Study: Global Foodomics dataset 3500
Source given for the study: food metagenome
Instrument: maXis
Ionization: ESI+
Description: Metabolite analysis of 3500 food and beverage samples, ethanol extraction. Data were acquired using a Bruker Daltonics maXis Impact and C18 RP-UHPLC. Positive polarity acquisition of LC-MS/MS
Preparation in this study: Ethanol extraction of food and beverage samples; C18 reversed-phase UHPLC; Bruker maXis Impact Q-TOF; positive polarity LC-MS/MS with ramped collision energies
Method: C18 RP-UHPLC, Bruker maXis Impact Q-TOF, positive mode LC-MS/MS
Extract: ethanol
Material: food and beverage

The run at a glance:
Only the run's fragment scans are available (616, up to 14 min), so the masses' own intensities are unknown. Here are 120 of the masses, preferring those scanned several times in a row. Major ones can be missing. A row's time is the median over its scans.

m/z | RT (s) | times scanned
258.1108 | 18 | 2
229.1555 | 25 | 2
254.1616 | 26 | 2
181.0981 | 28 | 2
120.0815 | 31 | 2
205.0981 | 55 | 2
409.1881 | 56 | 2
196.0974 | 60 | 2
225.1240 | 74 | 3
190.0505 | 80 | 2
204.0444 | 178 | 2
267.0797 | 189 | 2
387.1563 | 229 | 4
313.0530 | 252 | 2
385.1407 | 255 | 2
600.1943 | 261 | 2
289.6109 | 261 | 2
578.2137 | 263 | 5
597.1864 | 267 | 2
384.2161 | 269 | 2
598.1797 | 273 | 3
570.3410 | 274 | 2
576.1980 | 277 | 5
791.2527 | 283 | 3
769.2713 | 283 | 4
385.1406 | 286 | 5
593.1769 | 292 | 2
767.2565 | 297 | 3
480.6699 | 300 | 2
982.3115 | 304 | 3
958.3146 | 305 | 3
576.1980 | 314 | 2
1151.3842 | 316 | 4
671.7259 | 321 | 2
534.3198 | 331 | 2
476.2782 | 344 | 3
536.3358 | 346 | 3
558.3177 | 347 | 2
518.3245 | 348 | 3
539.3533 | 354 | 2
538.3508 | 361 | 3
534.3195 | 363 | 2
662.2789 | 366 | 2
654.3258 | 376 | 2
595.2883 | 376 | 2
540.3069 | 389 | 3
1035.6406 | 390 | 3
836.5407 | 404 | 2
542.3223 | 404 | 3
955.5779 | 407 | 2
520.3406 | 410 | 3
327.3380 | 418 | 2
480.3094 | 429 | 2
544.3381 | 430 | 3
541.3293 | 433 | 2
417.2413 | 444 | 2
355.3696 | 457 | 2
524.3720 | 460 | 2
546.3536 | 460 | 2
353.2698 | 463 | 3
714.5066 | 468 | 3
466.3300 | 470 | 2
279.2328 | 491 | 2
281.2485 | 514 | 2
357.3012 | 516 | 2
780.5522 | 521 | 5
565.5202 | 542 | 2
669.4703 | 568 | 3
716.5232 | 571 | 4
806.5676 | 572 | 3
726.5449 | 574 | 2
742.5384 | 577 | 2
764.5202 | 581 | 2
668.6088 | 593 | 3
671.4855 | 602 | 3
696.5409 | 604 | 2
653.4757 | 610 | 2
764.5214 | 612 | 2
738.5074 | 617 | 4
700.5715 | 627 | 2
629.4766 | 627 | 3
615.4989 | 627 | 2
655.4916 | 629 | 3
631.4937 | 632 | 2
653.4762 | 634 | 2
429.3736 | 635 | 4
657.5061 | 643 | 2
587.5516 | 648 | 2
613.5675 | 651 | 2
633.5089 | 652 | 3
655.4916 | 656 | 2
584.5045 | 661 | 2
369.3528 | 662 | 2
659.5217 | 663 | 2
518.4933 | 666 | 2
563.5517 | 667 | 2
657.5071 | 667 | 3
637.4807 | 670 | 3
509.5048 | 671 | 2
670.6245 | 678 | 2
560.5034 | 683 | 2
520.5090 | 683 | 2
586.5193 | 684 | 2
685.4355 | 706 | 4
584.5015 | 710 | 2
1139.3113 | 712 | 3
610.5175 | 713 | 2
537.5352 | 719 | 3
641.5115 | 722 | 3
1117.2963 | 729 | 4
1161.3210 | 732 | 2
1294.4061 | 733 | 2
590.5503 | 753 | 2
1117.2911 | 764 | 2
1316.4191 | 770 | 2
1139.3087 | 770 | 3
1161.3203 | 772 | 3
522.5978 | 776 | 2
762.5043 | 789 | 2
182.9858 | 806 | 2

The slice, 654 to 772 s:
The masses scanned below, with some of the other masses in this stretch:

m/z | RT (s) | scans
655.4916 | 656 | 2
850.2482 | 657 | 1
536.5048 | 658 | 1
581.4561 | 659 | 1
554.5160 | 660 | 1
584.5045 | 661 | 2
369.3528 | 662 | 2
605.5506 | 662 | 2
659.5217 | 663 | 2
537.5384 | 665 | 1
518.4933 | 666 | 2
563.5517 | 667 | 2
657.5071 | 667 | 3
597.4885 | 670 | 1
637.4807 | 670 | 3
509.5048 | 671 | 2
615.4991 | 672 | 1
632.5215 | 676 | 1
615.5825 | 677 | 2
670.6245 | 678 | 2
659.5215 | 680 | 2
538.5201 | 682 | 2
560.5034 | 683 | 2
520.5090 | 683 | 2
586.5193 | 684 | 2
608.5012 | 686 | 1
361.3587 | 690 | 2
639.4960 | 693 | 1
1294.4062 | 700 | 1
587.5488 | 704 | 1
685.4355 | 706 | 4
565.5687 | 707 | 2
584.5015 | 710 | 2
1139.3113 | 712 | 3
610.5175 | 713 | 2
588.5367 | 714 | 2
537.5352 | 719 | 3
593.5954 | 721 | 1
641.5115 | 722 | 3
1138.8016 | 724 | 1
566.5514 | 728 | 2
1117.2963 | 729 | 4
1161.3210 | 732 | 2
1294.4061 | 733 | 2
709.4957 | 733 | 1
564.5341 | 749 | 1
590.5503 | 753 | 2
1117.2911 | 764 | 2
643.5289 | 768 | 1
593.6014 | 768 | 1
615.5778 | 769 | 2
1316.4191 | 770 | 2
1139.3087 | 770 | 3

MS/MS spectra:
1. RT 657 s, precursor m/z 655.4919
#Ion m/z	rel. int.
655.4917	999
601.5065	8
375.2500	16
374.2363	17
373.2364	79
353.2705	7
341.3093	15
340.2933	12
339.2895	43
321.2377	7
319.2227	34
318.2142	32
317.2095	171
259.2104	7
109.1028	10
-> Ion formula probably C39H68NaO6+.
Annotated peaks: 317.2095 C18H30NaO3+; 353.2705 C21H37O4+; 373.2364 C21H34NaO4+; 655.4917 precursor

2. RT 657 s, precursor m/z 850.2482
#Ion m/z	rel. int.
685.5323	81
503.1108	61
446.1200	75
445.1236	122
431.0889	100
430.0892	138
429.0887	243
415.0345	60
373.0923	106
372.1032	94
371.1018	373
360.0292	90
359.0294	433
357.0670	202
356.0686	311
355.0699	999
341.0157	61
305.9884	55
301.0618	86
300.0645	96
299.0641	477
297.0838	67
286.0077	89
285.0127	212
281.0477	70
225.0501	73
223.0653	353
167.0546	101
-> Reads as siloxane background ion. Confidence 0.95.

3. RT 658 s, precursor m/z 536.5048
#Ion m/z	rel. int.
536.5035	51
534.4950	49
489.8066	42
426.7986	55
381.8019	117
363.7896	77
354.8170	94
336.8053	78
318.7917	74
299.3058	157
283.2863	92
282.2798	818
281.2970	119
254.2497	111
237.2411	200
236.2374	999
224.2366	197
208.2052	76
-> A weak lead: Cer 34:2;O2, C34H65NO3, [M+H]+. Confidence 0.57.
Annotated peaks: 236.2374 C16H30N+; 254.2497 C16H32NO+; 282.2798 C18H36NO+; 536.5035 precursor

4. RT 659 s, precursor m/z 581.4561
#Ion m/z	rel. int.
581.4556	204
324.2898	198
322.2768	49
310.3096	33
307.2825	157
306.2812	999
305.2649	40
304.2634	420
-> Ion formula probably C36H62NaO4+. This ion alone may not settle the call. Much of the strong signal is not assigned to this ion.

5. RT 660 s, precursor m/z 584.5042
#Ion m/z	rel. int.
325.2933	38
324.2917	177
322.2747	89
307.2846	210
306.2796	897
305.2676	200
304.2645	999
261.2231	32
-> C38H66NO3+; most likely C38H65NO3 as [M+H]+. No structure assigned. Confidence 0.84.
Annotated peaks: 304.2645 C20H34NO+; 306.2796 C20H36NO+; 322.2747 C20H36NO2+; 324.2917 C20H38NO2+
Candidates for C38H65NO3 [M+H]+, with the chance of each: CCC=CCC=CCC=CCCCCCCCC(=O)NCCOC(=O)CCCCCCCC=CCC=CCCCCC (in silico): 11%; something else: 89%

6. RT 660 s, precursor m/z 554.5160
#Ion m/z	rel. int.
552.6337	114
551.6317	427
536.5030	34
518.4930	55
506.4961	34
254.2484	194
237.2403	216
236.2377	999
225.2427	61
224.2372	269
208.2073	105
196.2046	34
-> Probably Cer 34:1;O3, C34H67NO4, as [M+H]+. Confidence 0.80.
Annotated peaks: 208.2073 C14H26N+; 224.2372 C15H30N+; 236.2377 C16H30N+; 254.2484 C16H32NO+; 518.4930 C34H64NO2+ (loss of 2 H2O)

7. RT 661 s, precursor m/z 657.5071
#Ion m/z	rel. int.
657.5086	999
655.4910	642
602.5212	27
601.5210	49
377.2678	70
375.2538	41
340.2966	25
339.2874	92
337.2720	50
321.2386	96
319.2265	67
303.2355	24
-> The ion is C39H70NaO6+.

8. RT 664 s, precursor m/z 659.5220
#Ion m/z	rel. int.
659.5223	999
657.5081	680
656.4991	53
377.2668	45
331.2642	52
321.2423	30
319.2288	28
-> The ion is C39H72NaO6+.

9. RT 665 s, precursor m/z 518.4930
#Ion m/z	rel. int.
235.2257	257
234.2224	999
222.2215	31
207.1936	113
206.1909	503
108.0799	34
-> C34H64NO2+; most likely C34H65NO3 as [M+H-H2O]+. No structure assigned. Confidence 0.83.
Annotated peaks: 206.1909 C14H24N+; 234.2224 C16H28N+

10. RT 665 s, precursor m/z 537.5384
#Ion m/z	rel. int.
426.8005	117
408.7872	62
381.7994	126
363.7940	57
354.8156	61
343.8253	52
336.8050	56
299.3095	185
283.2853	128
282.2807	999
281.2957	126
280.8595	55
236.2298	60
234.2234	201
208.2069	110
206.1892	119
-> Tentatively N-[2-(hexadecanoylamino)ethyl]hexadecanamide, CCCCCCCCCCCCCCCC(=O)NCCNC(=O)CCCCCCCCCCCCCCC or a related isomer (C34H68N2O2, [M+H]+). Confidence 0.51.
Annotated peaks: 208.2069 C14H26N+; 234.2234 C16H28N+; 281.2957 C18H37N2+; 282.2807 C18H36NO+
Candidates for C34H68N2O2 [M+H]+, with the chance of each: N-[2-(hexadecanoylamino)ethyl]hexadecanamide, CCCCCCCCCCCCCCCC(=O)NCCNC(=O)CCCCCCCCCCCCCCC: 39%; something else: 61%

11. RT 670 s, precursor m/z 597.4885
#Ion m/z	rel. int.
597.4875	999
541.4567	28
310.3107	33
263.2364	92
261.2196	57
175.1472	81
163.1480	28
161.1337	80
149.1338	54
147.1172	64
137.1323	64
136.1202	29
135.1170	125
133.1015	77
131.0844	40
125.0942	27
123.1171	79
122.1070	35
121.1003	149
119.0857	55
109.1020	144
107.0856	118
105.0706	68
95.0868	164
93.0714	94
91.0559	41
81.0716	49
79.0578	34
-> Ion formula probably C39H65O4+. Confidence 0.68.
Annotated peaks: 95.0868 C7H11+; 105.0706 C8H9+; 107.0856 C8H11+; 109.1020 C8H13+; 119.0857 C9H11+; 123.1171 C9H15+; 133.1015 C10H13+; 135.1170 C10H15+; 137.1323 C10H17+; 147.1172 C11H15+; 149.1338 C11H17+; 161.1337 C12H17+; 163.1480 C12H19+; 597.4875 precursor

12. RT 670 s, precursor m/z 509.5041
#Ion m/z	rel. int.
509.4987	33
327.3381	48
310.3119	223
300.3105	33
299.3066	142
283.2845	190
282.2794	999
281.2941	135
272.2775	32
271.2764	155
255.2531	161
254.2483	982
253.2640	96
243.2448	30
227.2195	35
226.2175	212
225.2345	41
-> Tentatively N-[2-(tetradecanoylamino)ethyl]hexadecanamide, CCCCCCCCCCCCCCCC(=O)NCCNC(=O)CCCCCCCCCCCCC or a related isomer (C32H64N2O2, [M+H]+). Confidence 0.50.
Annotated peaks: 225.2345 C14H29N2+; 226.2175 C14H28NO+; 253.2640 C16H33N2+; 254.2483 C16H32NO+; 271.2764 C16H35N2O+; 282.2794 C18H36NO+; 299.3066 C18H39N2O+; 310.3119 C20H40NO+; 327.3381 C20H43N2O+

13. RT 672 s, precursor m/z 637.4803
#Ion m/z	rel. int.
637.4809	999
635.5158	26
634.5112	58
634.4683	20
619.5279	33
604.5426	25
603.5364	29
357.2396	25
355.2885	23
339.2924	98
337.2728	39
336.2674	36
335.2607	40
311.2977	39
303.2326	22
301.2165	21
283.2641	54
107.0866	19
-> C39H66NaO5+; most likely C39H66O5 as [M+Na]+. No structure assigned. A better scan would help confirm this. Confidence 0.74.
Annotated peaks: 107.0866 C8H11+; 283.2641 C18H35O2+; 311.2977 C20H39O2+; 335.2607 C21H35O3+; 336.2674 C21H36O3+•; 337.2728 C19H38NaO3+; 339.2924 C21H39O3+; 637.4809 precursor

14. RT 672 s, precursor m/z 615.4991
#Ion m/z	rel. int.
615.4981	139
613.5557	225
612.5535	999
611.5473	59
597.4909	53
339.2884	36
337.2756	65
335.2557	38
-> Appears at about the same time as scan 13, and the two masses fit one molecule, C39H66O5, as [M+Na]+ there and [M+H]+ here. That would make the ion C39H67O5+.

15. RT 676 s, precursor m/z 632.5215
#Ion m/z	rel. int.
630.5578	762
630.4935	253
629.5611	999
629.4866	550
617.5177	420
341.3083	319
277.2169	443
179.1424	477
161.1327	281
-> Ion formula probably C37H71NNaO5+. This ion alone may not settle the call.

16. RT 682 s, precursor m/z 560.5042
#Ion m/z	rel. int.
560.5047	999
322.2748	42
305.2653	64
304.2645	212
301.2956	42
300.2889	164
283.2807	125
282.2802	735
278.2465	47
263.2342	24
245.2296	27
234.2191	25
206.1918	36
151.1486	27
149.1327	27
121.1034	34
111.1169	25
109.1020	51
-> C36H66NO3+; most likely C36H65NO3 as [M+H]+. No structure assigned. Confidence 0.85.
Annotated peaks: 109.1020 C8H13+; 206.1918 C14H24N+; 282.2802 C18H36NO+; 304.2645 C20H34NO+; 322.2748 C20H36NO2+; 560.5047 precursor
Candidates for C36H65NO3 [M+H]+, with the chance of each: CCC=CCC=CCC=CCCCCCCCC(=O)NCCOC(=O)CCCCCCCCCCCCCCC (in silico): 14%; CCC=CCC=CCC=CCCCCCCCC(=O)OCCNC(=O)CCCCCCCCCCCCCCC (in silico): 7%; something else: 79%

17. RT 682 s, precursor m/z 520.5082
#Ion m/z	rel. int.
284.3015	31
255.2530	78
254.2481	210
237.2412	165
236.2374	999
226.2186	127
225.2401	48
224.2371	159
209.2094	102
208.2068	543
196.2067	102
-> A weak lead: Cer 34:1;O2, C34H67NO3, [M+H-H2O]+. Confidence 0.64.
Annotated peaks: 196.2067 C13H26N+; 208.2068 C14H26N+; 224.2371 C15H30N+; 226.2186 C14H28NO+; 236.2374 C16H30N+; 254.2481 C16H32NO+

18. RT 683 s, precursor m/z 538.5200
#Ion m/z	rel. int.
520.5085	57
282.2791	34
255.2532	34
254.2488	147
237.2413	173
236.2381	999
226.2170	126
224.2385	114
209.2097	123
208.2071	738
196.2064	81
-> Appears at about the same time as scan 17, and together they fit one molecule, C34H67NO3, as [M+H-H2O]+ there and [M+H]+ here. A weak lead: Cer 34:1;O2, C34H67NO3, [M+H]+. A better scan would help confirm this. Confidence 0.58.
Annotated peaks: 196.2064 C13H26N+; 208.2071 C14H26N+; 224.2385 C15H30N+; 226.2170 C14H28NO+; 236.2381 C16H30N+; 254.2488 C16H32NO+; 520.5085 C34H66NO2+ (loss of H2O)

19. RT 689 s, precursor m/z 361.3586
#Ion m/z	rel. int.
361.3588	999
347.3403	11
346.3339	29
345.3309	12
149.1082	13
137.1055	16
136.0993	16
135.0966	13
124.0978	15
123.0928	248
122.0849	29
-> C24H45N2+; most likely C24H45N2 as [M]+. No structure assigned. Confidence 0.89.
Annotated peaks: 122.0849 C7H10N2+•; 123.0928 C7H11N2+; 149.1082 C9H13N2+; 346.3339 C23H42N2+•; 361.3588 precursor
Candidates for C24H45N2 [M]+, with the chance of each: CCCCCCCCCCCCCCCCC[n+]1ccc(N(C)C)cc1 (in silico): 20%; something else: 80%

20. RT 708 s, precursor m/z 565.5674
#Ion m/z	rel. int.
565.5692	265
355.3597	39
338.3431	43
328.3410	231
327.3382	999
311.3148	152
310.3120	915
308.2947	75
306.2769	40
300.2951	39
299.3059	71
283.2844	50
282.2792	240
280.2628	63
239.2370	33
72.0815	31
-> Tentatively N-[4-(hexadecanoylamino)butyl]hexadecanamide, CCCCCCCCCCCCCCCC(=O)NCCCCNC(=O)CCCCCCCCCCCCCCC or a related isomer (C36H72N2O2, [M+H]+). Confidence 0.68. Likely class: Fatty Acyls.
Annotated peaks: 282.2792 C18H36NO+; 299.3059 C18H39N2O+; 308.2947 C20H38NO+; 310.3120 C20H40NO+; 327.3382 C20H43N2O+; 338.3431 C22H44NO+; 565.5692 precursor

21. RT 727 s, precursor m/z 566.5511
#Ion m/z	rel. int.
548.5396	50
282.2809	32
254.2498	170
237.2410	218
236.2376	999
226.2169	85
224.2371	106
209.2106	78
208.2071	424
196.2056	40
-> C36H72NO3+; most likely C36H71NO3 as [M+H]+. No structure assigned. Confidence 0.99. Likely class: Sphingolipids.
Annotated peaks: 208.2071 C14H26N+; 224.2371 C15H30N+; 226.2169 C14H28NO+; 236.2376 C16H30N+; 254.2498 C16H32NO+; 548.5396 C36H70NO2+ (loss of H2O)

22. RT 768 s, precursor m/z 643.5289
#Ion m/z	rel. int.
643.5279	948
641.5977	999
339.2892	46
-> Ion formula probably C39H72NaO5+. A better scan would help confirm this.

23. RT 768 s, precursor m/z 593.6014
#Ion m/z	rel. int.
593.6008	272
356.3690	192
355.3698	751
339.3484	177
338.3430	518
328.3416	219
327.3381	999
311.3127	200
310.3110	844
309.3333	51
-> Tentatively CCCCCCCCCCCCCCCCCC(=O)NCCNC(=O)CCCCCCCCCCCCCCCCC or a related isomer (C38H76N2O2, [M+H]+). Confidence 0.59.
Annotated peaks: 310.3110 C20H40NO+; 327.3381 C20H43N2O+; 338.3430 C22H44NO+; 355.3698 C22H47N2O+; 593.6008 precursor

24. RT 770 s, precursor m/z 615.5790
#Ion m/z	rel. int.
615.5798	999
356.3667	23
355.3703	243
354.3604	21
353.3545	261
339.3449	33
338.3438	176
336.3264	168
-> Ion formula probably C38H76N2NaO2+. This ion alone may not settle the call. Confidence 0.68.
Annotated peaks: 338.3438 C22H44NO+; 353.3545 C22H45N2O+; 355.3703 C22H47N2O+; 615.5798 precursor

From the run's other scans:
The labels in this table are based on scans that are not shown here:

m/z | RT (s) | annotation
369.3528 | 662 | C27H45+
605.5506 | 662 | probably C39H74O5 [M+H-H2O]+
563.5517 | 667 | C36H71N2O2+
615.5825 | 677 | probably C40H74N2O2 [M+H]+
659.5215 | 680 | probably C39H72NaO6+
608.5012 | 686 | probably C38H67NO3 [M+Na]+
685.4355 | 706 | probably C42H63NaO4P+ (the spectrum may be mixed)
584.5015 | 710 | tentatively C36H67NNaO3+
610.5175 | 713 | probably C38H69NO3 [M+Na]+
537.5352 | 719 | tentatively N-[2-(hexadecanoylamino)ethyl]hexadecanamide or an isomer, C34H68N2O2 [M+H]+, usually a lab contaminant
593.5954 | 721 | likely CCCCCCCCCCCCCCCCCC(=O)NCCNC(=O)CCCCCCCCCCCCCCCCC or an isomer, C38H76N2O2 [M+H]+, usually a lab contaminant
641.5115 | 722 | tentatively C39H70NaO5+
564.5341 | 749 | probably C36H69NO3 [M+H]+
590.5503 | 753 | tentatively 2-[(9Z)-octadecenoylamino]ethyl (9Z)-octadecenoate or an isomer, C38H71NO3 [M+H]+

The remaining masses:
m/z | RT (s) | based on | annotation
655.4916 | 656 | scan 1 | tentatively C39H68NaO6+
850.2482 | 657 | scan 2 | probably a siloxane background ion
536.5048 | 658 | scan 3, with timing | tentatively Cer 34:2;O2, C34H65NO3 [M+H]+, though it may just be [M+H-H2O]+ of the molecule that gives 554.5160 (likely Cer 34:1;O3)
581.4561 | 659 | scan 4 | tentatively C36H62NaO4+ (the spectrum may be mixed)
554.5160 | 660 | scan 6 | likely Cer 34:1;O3, C34H67NO4 [M+H]+
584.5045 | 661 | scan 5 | probably C38H65NO3 [M+H]+
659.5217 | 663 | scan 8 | probably C39H72NaO6+
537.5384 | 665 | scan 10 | tentatively N-[2-(hexadecanoylamino)ethyl]hexadecanamide or an isomer, C34H68N2O2 [M+H]+, usually a lab contaminant
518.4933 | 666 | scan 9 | probably C34H65NO3 [M+H-H2O]+
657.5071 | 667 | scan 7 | probably C39H70NaO6+
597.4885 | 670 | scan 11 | tentatively C39H65O4+
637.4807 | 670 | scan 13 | probably C39H66O5 [M+Na]+
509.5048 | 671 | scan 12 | tentatively N-[2-(tetradecanoylamino)ethyl]hexadecanamide or an isomer, C32H64N2O2 [M+H]+, usually a lab contaminant
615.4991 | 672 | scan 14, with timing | probably [M+H]+ of the molecule that gives 637.4807 (C39H66O5)
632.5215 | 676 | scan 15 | tentatively C37H71NNaO5+
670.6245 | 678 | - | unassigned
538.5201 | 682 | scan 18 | tentatively Cer 34:1;O2, C34H67NO3 [M+H]+
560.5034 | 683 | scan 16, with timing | probably C36H65NO3 [M+H]+, though it may just be [M+Na]+ of the molecule that gives 538.5201 (tentatively Cer 34:1;O2)
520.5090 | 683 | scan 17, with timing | probably [M+H-H2O]+ of the molecule that gives 538.5201 (tentatively Cer 34:1;O2)
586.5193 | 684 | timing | probably [M+H]+ of the molecule that gives 608.5012 (C38H67NO3)
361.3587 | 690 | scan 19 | probably C24H45N2 [M]+
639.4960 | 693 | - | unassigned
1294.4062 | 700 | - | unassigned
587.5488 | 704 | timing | probably [M+Na]+ of the molecule that gives 565.5687 (tentatively N-[4-(hexadecanoylamino)butyl]hexadecanamide or an isomer), usually a lab contaminant
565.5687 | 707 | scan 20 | tentatively N-[4-(hexadecanoylamino)butyl]hexadecanamide or an isomer, C36H72N2O2 [M+H]+, usually a lab contaminant
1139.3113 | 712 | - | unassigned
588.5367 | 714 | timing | probably [M+H]+ of the molecule that gives 610.5175 (C38H69NO3)
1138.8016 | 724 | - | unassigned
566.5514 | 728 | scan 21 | probably C36H71NO3 [M+H]+
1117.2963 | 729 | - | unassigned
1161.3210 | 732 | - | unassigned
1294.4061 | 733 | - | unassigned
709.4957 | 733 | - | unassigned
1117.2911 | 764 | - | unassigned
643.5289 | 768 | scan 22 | tentatively C39H72NaO5+
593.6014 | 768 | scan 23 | tentatively CCCCCCCCCCCCCCCCCC(=O)NCCNC(=O)CCCCCCCCCCCCCCCCC or an isomer, C38H76N2O2 [M+H]+, usually a lab contaminant
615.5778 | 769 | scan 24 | tentatively C38H76N2NaO2+
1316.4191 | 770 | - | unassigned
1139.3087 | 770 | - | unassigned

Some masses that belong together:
- At 670 s, 2 masses probably come from one molecule, C39H66O5: 637.4807 [M+Na]+ and 615.4991 [M+H]+.
- At 682 s, 2 masses probably come from one molecule, tentatively Cer 34:1;O2 (C34H67NO3): 538.5201 [M+H]+ and 520.5090 [M+H-H2O]+.
- At 686 s, 2 masses probably come from one molecule, C38H67NO3: 608.5012 [M+Na]+ and 586.5193 [M+H]+.
- At 707 s, 2 masses probably come from one molecule, tentatively N-[4-(hexadecanoylamino)butyl]hexadecanamide or an isomer (C36H72N2O2), usually a lab contaminant: 565.5687 [M+H]+ and 587.5488 [M+Na]+.
- At 713 s, 2 masses probably come from one molecule, C38H69NO3: 610.5175 [M+Na]+ and 588.5367 [M+H]+.